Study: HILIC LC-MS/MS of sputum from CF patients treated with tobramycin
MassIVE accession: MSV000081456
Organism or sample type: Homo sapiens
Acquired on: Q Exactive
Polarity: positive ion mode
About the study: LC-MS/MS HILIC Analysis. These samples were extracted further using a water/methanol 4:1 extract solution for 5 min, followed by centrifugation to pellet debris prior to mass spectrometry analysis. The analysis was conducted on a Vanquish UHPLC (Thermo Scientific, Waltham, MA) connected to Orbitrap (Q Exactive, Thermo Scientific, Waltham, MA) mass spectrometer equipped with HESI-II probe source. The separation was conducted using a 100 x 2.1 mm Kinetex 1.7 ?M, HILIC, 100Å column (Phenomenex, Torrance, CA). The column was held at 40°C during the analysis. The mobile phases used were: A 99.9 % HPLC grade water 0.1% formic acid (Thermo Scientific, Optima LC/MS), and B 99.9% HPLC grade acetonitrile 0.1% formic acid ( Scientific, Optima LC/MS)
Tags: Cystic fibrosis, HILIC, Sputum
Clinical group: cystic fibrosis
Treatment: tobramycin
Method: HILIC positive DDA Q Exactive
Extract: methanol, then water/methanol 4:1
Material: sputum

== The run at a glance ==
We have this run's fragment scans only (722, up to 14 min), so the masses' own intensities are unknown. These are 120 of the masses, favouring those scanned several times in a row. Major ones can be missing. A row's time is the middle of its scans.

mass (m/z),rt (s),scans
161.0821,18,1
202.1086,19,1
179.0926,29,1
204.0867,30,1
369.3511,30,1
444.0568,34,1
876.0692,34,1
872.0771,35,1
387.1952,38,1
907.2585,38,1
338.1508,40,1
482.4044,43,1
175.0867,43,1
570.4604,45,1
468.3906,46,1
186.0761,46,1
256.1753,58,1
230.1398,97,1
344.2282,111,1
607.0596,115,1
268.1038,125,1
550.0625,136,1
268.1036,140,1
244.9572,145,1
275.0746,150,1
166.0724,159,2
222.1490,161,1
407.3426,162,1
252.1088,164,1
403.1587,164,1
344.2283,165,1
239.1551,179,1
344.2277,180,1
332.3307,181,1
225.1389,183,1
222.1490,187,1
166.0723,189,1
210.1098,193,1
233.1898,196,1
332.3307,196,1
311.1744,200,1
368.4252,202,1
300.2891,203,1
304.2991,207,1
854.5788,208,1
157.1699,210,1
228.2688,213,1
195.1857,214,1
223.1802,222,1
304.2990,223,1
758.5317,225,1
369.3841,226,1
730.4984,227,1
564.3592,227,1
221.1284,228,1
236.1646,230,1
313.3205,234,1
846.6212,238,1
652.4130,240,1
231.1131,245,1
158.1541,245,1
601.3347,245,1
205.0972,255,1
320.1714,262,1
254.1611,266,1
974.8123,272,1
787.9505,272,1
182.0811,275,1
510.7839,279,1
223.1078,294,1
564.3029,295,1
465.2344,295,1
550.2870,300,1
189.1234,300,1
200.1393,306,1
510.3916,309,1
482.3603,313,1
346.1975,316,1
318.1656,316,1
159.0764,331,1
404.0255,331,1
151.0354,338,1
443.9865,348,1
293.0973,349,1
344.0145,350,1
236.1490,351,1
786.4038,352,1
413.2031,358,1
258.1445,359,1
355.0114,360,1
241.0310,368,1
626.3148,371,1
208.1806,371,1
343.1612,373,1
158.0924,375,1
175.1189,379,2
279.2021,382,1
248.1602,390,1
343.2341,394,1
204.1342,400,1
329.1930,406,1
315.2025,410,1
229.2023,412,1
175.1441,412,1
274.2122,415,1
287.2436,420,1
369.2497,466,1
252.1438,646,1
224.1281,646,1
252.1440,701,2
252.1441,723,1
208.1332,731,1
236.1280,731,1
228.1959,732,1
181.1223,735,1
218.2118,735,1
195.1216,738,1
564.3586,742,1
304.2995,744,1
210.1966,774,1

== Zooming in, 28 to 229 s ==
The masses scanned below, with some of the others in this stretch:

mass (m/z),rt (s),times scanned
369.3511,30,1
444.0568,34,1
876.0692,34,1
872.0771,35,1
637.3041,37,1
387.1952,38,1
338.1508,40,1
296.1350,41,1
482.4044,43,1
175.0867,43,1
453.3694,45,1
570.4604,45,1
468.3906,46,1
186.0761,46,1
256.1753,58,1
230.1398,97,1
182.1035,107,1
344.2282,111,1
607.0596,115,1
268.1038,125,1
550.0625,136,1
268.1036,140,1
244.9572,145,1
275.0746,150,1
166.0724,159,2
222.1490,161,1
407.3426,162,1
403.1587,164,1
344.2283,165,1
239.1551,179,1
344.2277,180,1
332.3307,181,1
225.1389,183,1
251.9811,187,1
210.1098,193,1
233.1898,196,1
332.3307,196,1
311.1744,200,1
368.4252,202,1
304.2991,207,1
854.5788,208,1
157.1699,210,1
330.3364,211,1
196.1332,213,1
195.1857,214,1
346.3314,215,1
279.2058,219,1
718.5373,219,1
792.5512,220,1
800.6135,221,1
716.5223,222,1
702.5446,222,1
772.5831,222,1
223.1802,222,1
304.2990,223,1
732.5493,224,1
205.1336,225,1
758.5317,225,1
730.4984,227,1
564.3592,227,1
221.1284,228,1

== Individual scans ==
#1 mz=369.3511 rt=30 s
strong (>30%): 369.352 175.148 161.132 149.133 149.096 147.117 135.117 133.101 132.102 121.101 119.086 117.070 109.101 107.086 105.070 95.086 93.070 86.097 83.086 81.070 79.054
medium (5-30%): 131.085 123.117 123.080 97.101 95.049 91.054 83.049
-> Fragments with one fitting formula: 161.132 C12H17+, 149.133 C11H17+, 149.096 C10H13O+, 147.117 C11H15+, 135.117 C10H15+, 133.101 C10H13+, 132.102 C6H14NO2+, 131.085 C10H11+, 123.117 C9H15+, 123.080 C8H11O+, 121.101 C9H13+, 119.086 C9H11+, 117.070 C9H9+, 109.101 C8H13+, 107.086 C8H11+, 105.070 C8H9+, 97.101 C7H13+, 95.086 C7H11+, 95.049 C6H7O+, 93.070 C7H9+, 91.054 C7H7+, 86.097 C5H12N+, 83.086 C6H11+, 83.049 C5H7O+, 81.070 C6H9+, 79.054 C6H7+. Formula: undetermined. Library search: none.

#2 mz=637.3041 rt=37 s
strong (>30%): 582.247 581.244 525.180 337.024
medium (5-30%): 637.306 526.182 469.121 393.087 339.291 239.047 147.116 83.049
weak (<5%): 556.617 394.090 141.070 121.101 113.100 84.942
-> Best ion formula, uncertain: C33H51O8P2+.
Candidates for C33H50O8P2 [M+H]+, with the chance of each:
  CC(C)(C)c1ccc(OP2(=O)OCC3(CO2)COP(=O)(Oc2ccc(C(C)(C)C)cc2C(C)(C)C)OC3)c(C(C)(C)C)c1, p=47%
  none of these, p=53%
Peak formulas, by exact mass:
  83.049 = C5H7O+
  147.116 = C11H15+
  239.047 = C11H12O4P+
  337.024 = C11H15O8P2+
  393.087 = C15H23O8P2+
  525.180 = C25H35O8P2+ loss of C8H16
  581.244 = C29H43O8P2+ loss of C4H8
  637.306 = precursor

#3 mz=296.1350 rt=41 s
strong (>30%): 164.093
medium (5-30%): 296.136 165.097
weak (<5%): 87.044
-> Tentatively N6,N6-Dimethyladenosine, CN(C)c1ncnc2c1ncn2C1OC(CO)C(O)C1O or a related isomer (C12H17N5O4, [M+H]+).
Candidates for C12H17N5O4 [M+H]+, with the chance of each:
  N6,N6-Dimethyladenosine, CN(C)c1ncnc2c1ncn2C1OC(CO)C(O)C1O, p=41%
  none of these, p=59%
Peak formulas, by exact mass:
  164.093 = C7H10N5+ loss of C5H8O4
  296.136 = precursor

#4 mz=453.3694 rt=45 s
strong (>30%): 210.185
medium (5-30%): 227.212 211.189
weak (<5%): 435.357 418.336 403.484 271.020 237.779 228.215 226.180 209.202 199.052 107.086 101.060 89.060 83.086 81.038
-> Best ion formula, uncertain: C26H49N2O4+. A better scan would help confirm this.
Peak formulas, by exact mass:
  210.185 = C13H24NO+
  227.212 = C13H27N2O+
  435.357 = C26H47N2O3+ loss of H2O

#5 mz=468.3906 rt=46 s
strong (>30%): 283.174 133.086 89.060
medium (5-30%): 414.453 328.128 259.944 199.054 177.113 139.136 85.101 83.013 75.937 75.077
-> C24H54NO7+; most likely C24H50O7 as [M+NH4]+. No structure assigned.
Candidates for C24H50O7 [M+NH4]+, with the chance of each:
  Hexaethylene glycol monododecyl ether, CCCCCCCCCCCCOCCOCCOCCOCCOCCOCCO, p=38%
  CCCCCCCCCCC(C)OCCOCCOCCOCCOCCOCCO (in silico), p=5%
  none of these, p=57%
Peak formulas, by exact mass:
  83.013 = C4H3O2+
  85.101 = C6H13+
  283.174 = C12H27O7+ loss of C12H27N

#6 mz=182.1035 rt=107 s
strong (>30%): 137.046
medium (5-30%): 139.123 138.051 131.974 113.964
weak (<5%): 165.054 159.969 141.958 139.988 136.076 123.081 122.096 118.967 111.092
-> Neutral losses: C2H7N to 137.046. Fragments with one fitting formula: 137.046 C5H5N4O+. Formula: undetermined. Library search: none.

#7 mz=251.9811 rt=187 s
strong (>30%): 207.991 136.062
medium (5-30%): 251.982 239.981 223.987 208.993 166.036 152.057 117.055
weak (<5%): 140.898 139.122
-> Neutral losses: CO to 223.987, CO2 to 207.991. Formula: undetermined. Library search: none.

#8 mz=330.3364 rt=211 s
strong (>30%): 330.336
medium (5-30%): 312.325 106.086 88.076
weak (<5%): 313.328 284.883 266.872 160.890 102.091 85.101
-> The ion is C20H44NO2+.
Peak formulas, by exact mass:
  85.101 = C6H13+
  312.325 = C20H42NO+ loss of H2O
  330.336 = precursor

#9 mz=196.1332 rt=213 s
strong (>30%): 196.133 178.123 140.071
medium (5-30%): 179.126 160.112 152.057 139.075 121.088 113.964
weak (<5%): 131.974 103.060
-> The ion is C11H18NO2+.
Peak formulas, by exact mass:
  139.075 = C8H11O2+ loss of C3H7N
  140.071 = C7H10NO2+ loss of C4H8
  160.112 = C11H14N+ loss of 2 H2O
  178.123 = C11H16NO+ loss of H2O
  196.133 = precursor

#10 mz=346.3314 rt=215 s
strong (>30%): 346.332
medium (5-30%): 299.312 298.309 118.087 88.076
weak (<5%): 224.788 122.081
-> The ion is C20H44NO3+.
Candidates for C20H44NO3 [M]+, with the chance of each:
  CCCCCCCCCCCCCCCC[N+](O)(CCO)CCO (in silico), p=18%
  none of these, p=82%
Peak formulas, by exact mass:
  88.076 = C4H10NO+
  118.087 = C5H12NO2+
  122.081 = C4H12NO3+
  298.309 = C19H40NO+ loss of CH4O2
  346.332 = precursor

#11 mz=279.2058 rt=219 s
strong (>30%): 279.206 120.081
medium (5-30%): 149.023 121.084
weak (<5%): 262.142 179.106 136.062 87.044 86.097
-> Best ion formula, uncertain: C16H27N2O2+. A better scan would help confirm this.
Peak formulas, by exact mass:
  86.097 = C5H12N+ loss of C11H15NO2
  120.081 = C8H10N+ loss of C8H17NO2
  279.206 = precursor

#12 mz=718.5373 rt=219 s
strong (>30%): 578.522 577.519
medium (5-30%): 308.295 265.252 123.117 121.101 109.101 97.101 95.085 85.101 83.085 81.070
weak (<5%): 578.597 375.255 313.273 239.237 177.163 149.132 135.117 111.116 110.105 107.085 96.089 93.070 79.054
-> Fragments are those of a phosphatidylethanolamine. Mass fits PE 34:1, C39H76NO8P, as [M+H]+. Sum composition; the individual chains are not resolved.
Peak formulas, by exact mass:
  81.070 = C6H9+
  83.085 = C6H11+
  85.101 = C6H13+
  95.085 = C7H11+
  97.101 = C7H13+
  109.101 = C8H13+
  121.101 = C9H13+
  123.117 = C9H15+
  135.117 = C10H15+
  239.237 = C16H31O+
  265.252 = C18H33O+
  308.295 = C20H38NO+
  577.519 = C37H69O4+ loss of C2H8NO4P

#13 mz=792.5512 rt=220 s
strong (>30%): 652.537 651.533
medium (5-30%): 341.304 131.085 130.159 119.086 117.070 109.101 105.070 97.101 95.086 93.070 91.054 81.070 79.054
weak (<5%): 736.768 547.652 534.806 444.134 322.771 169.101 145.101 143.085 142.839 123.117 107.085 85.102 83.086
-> [M+H]+ of PE 40:6, C45H78NO8P (rule-based lipid annotation).
Peak formulas, by exact mass:
  79.054 = C6H7+
  81.070 = C6H9+
  83.086 = C6H11+
  91.054 = C7H7+
  93.070 = C7H9+
  95.086 = C7H11+
  97.101 = C7H13+
  105.070 = C8H9+
  109.101 = C8H13+
  117.070 = C9H9+
  119.086 = C9H11+
  130.159 = C8H20N+
  131.085 = C10H11+
  145.101 = C11H13+
  341.304 = C21H41O3+

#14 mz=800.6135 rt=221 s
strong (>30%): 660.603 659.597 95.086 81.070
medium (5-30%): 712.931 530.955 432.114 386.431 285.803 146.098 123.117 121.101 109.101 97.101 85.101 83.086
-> [M+H]+ of PE 40:2, C45H86NO8P (rule-based lipid annotation).
Peak formulas, by exact mass:
  81.070 = C6H9+
  83.086 = C6H11+
  85.101 = C6H13+
  95.086 = C7H11+
  97.101 = C7H13+
  109.101 = C8H13+
  121.101 = C9H13+
  123.117 = C9H15+
  659.597 = C43H79O4+ loss of C2H8NO4P
  660.603 = C43H80O4+•

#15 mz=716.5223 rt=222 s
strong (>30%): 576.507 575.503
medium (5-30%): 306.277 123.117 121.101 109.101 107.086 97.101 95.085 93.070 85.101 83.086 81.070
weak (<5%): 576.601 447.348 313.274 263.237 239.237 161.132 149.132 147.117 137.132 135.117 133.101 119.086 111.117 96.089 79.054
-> phosphatidylethanolamine; PE 34:2; C39H74NO8P; [M+H]+.
Peak formulas, by exact mass:
  81.070 = C6H9+
  83.086 = C6H11+
  85.101 = C6H13+
  93.070 = C7H9+
  95.085 = C7H11+
  97.101 = C7H13+
  107.086 = C8H11+
  109.101 = C8H13+
  121.101 = C9H13+
  123.117 = C9H15+
  263.237 = C18H31O+
  575.503 = C37H67O4+ loss of C2H8NO4P

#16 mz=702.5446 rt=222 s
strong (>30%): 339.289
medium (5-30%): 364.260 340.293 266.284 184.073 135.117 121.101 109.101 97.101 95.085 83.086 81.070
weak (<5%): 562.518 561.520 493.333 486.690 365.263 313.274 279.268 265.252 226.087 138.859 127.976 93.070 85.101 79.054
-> The ion is C39H77NO7P+.
Peak formulas, by exact mass:
  81.070 = C6H9+
  83.086 = C6H11+
  85.101 = C6H13+
  93.070 = C7H9+
  95.085 = C7H11+
  97.101 = C7H13+
  109.101 = C8H13+
  121.101 = C9H13+
  135.117 = C10H15+
  184.073 = C5H15NO4P+
  265.252 = C18H33O+
  266.284 = C18H36N+
  313.274 = C19H37O3+
  339.289 = C21H39O3+
  364.260 = C18H39NO4P+

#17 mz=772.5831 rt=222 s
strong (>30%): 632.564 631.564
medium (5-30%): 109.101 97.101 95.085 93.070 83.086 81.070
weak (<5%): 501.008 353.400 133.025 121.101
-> [M+H]+ of PE 38:2, C43H82NO8P (rule-based lipid annotation). Only the total of carbons and double bonds is known.
Peak formulas, by exact mass:
  81.070 = C6H9+
  83.086 = C6H11+
  93.070 = C7H9+
  95.085 = C7H11+
  97.101 = C7H13+
  109.101 = C8H13+
  121.101 = C9H13+
  631.564 = C41H75O4+ loss of C2H8NO4P

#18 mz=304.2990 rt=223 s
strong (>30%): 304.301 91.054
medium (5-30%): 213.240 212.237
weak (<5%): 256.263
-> The ion is C21H38N+.
Peak formulas, by exact mass:
  91.054 = C7H7+
  212.237 = C14H30N+ loss of C7H8
  304.301 = precursor

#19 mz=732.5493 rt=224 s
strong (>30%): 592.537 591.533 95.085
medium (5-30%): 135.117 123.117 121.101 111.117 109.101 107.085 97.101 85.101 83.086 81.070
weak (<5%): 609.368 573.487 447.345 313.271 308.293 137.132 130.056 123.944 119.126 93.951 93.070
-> Fragments with one fitting formula: 135.117 C10H15+, 123.117 C9H15+, 121.101 C9H13+, 111.117 C8H15+, 109.101 C8H13+, 107.085 C8H11+, 97.101 C7H13+, 95.085 C7H11+, 85.101 C6H13+, 83.086 C6H11+, 81.070 C6H9+. Formula: undetermined. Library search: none.

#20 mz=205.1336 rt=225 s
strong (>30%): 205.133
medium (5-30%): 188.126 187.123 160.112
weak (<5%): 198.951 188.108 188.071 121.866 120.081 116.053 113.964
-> The ion is C12H17N2O+.
Peak formulas, by exact mass:
  120.081 = C8H10N+ loss of C4H7NO
  160.112 = C11H14N+ loss of CH3NO
  187.123 = C12H15N2+ loss of H2O
  188.108 = C12H14NO+ loss of NH3
  205.133 = precursor

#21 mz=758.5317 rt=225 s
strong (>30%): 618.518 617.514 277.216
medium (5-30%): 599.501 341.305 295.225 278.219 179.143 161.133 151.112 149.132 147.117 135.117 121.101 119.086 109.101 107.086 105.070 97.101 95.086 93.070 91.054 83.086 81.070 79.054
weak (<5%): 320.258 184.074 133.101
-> Best ion formula, uncertain: C41H77NO9P+.
Peak formulas, by exact mass:
  79.054 = C6H7+
  81.070 = C6H9+
  83.086 = C6H11+
  91.054 = C7H7+
  93.070 = C7H9+
  95.086 = C7H11+
  97.101 = C7H13+
  105.070 = C8H9+
  107.086 = C8H11+
  109.101 = C8H13+
  119.086 = C9H11+
  121.101 = C9H13+
  133.101 = C10H13+
  135.117 = C10H15+
  147.117 = C11H15+
  149.132 = C11H17+
  151.112 = C10H15O+
  161.133 = C12H17+
  179.143 = C12H19O+
  184.074 = C5H15NO4P+
  277.216 = C18H29O2+
  320.258 = C20H34NO2+
  341.305 = C21H41O3+
  617.514 = C39H69O5+ loss of C2H8NO4P

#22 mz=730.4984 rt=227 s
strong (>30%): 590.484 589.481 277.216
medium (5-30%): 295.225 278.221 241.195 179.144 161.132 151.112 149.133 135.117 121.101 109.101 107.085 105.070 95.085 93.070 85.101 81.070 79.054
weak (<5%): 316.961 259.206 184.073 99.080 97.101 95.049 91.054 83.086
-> Neutral losses: C2H8NO4P to 589.481. Fragments with one fitting formula: 161.132 C12H17+, 151.112 C10H15O+, 149.133 C11H17+, 135.117 C10H15+, 121.101 C9H13+, 109.101 C8H13+, 107.085 C8H11+, 105.070 C8H9+, 95.085 C7H11+, 93.070 C7H9+, 85.101 C6H13+, 81.070 C6H9+, 79.054 C6H7+. Formula: undetermined. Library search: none.

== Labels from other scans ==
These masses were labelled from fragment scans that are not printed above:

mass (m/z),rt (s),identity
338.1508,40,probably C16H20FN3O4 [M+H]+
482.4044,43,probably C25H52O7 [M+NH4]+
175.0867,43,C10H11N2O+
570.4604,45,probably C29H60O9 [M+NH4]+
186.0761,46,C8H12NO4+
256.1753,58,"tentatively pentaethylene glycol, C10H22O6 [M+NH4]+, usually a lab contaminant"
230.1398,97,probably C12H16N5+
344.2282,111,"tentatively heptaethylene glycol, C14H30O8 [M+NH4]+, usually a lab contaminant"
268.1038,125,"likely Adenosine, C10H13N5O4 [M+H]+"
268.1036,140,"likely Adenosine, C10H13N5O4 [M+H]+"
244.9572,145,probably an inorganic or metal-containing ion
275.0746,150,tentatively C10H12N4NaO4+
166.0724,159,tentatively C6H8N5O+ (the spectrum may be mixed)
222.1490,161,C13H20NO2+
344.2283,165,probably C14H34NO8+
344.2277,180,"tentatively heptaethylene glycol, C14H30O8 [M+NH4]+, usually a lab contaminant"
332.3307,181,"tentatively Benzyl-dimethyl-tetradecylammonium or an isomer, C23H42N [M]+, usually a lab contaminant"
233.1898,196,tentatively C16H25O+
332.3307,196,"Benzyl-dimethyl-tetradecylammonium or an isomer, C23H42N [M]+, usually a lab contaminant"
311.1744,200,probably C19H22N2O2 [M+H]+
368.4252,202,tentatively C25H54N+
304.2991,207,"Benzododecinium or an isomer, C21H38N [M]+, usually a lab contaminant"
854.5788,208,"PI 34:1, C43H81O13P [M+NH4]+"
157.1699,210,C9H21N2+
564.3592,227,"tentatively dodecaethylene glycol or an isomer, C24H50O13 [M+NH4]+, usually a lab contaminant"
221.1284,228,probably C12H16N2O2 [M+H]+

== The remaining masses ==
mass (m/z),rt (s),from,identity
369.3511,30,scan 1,no label
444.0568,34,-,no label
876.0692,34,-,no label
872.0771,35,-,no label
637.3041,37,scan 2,tentatively C33H51O8P2+
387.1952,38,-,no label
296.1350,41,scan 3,"tentatively N6,N6-Dimethyladenosine or an isomer, C12H17N5O4 [M+H]+"
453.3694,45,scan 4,tentatively C26H49N2O4+
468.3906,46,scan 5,probably C24H50O7 [M+NH4]+
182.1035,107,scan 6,no label
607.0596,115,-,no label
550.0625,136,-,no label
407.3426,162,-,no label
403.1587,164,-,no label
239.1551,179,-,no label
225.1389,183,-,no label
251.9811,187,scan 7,no label
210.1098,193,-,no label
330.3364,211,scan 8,C20H44NO2+
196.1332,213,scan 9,C11H18NO2+
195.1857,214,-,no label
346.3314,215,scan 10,C20H44NO3+
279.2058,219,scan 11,tentatively C16H27N2O2+
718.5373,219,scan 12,"PE 34:1, C39H76NO8P [M+H]+"
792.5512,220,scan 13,"PE 40:6, C45H78NO8P [M+H]+"
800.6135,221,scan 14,"PE 40:2, C45H86NO8P [M+H]+"
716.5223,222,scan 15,"PE 34:2, C39H74NO8P [M+H]+"
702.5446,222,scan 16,C39H77NO7P+
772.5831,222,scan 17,"PE 38:2, C43H82NO8P [M+H]+"
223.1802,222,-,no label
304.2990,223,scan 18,C21H38N+
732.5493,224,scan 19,no label
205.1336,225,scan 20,C12H17N2O+
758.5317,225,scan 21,tentatively C41H77NO9P+
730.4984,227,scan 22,no label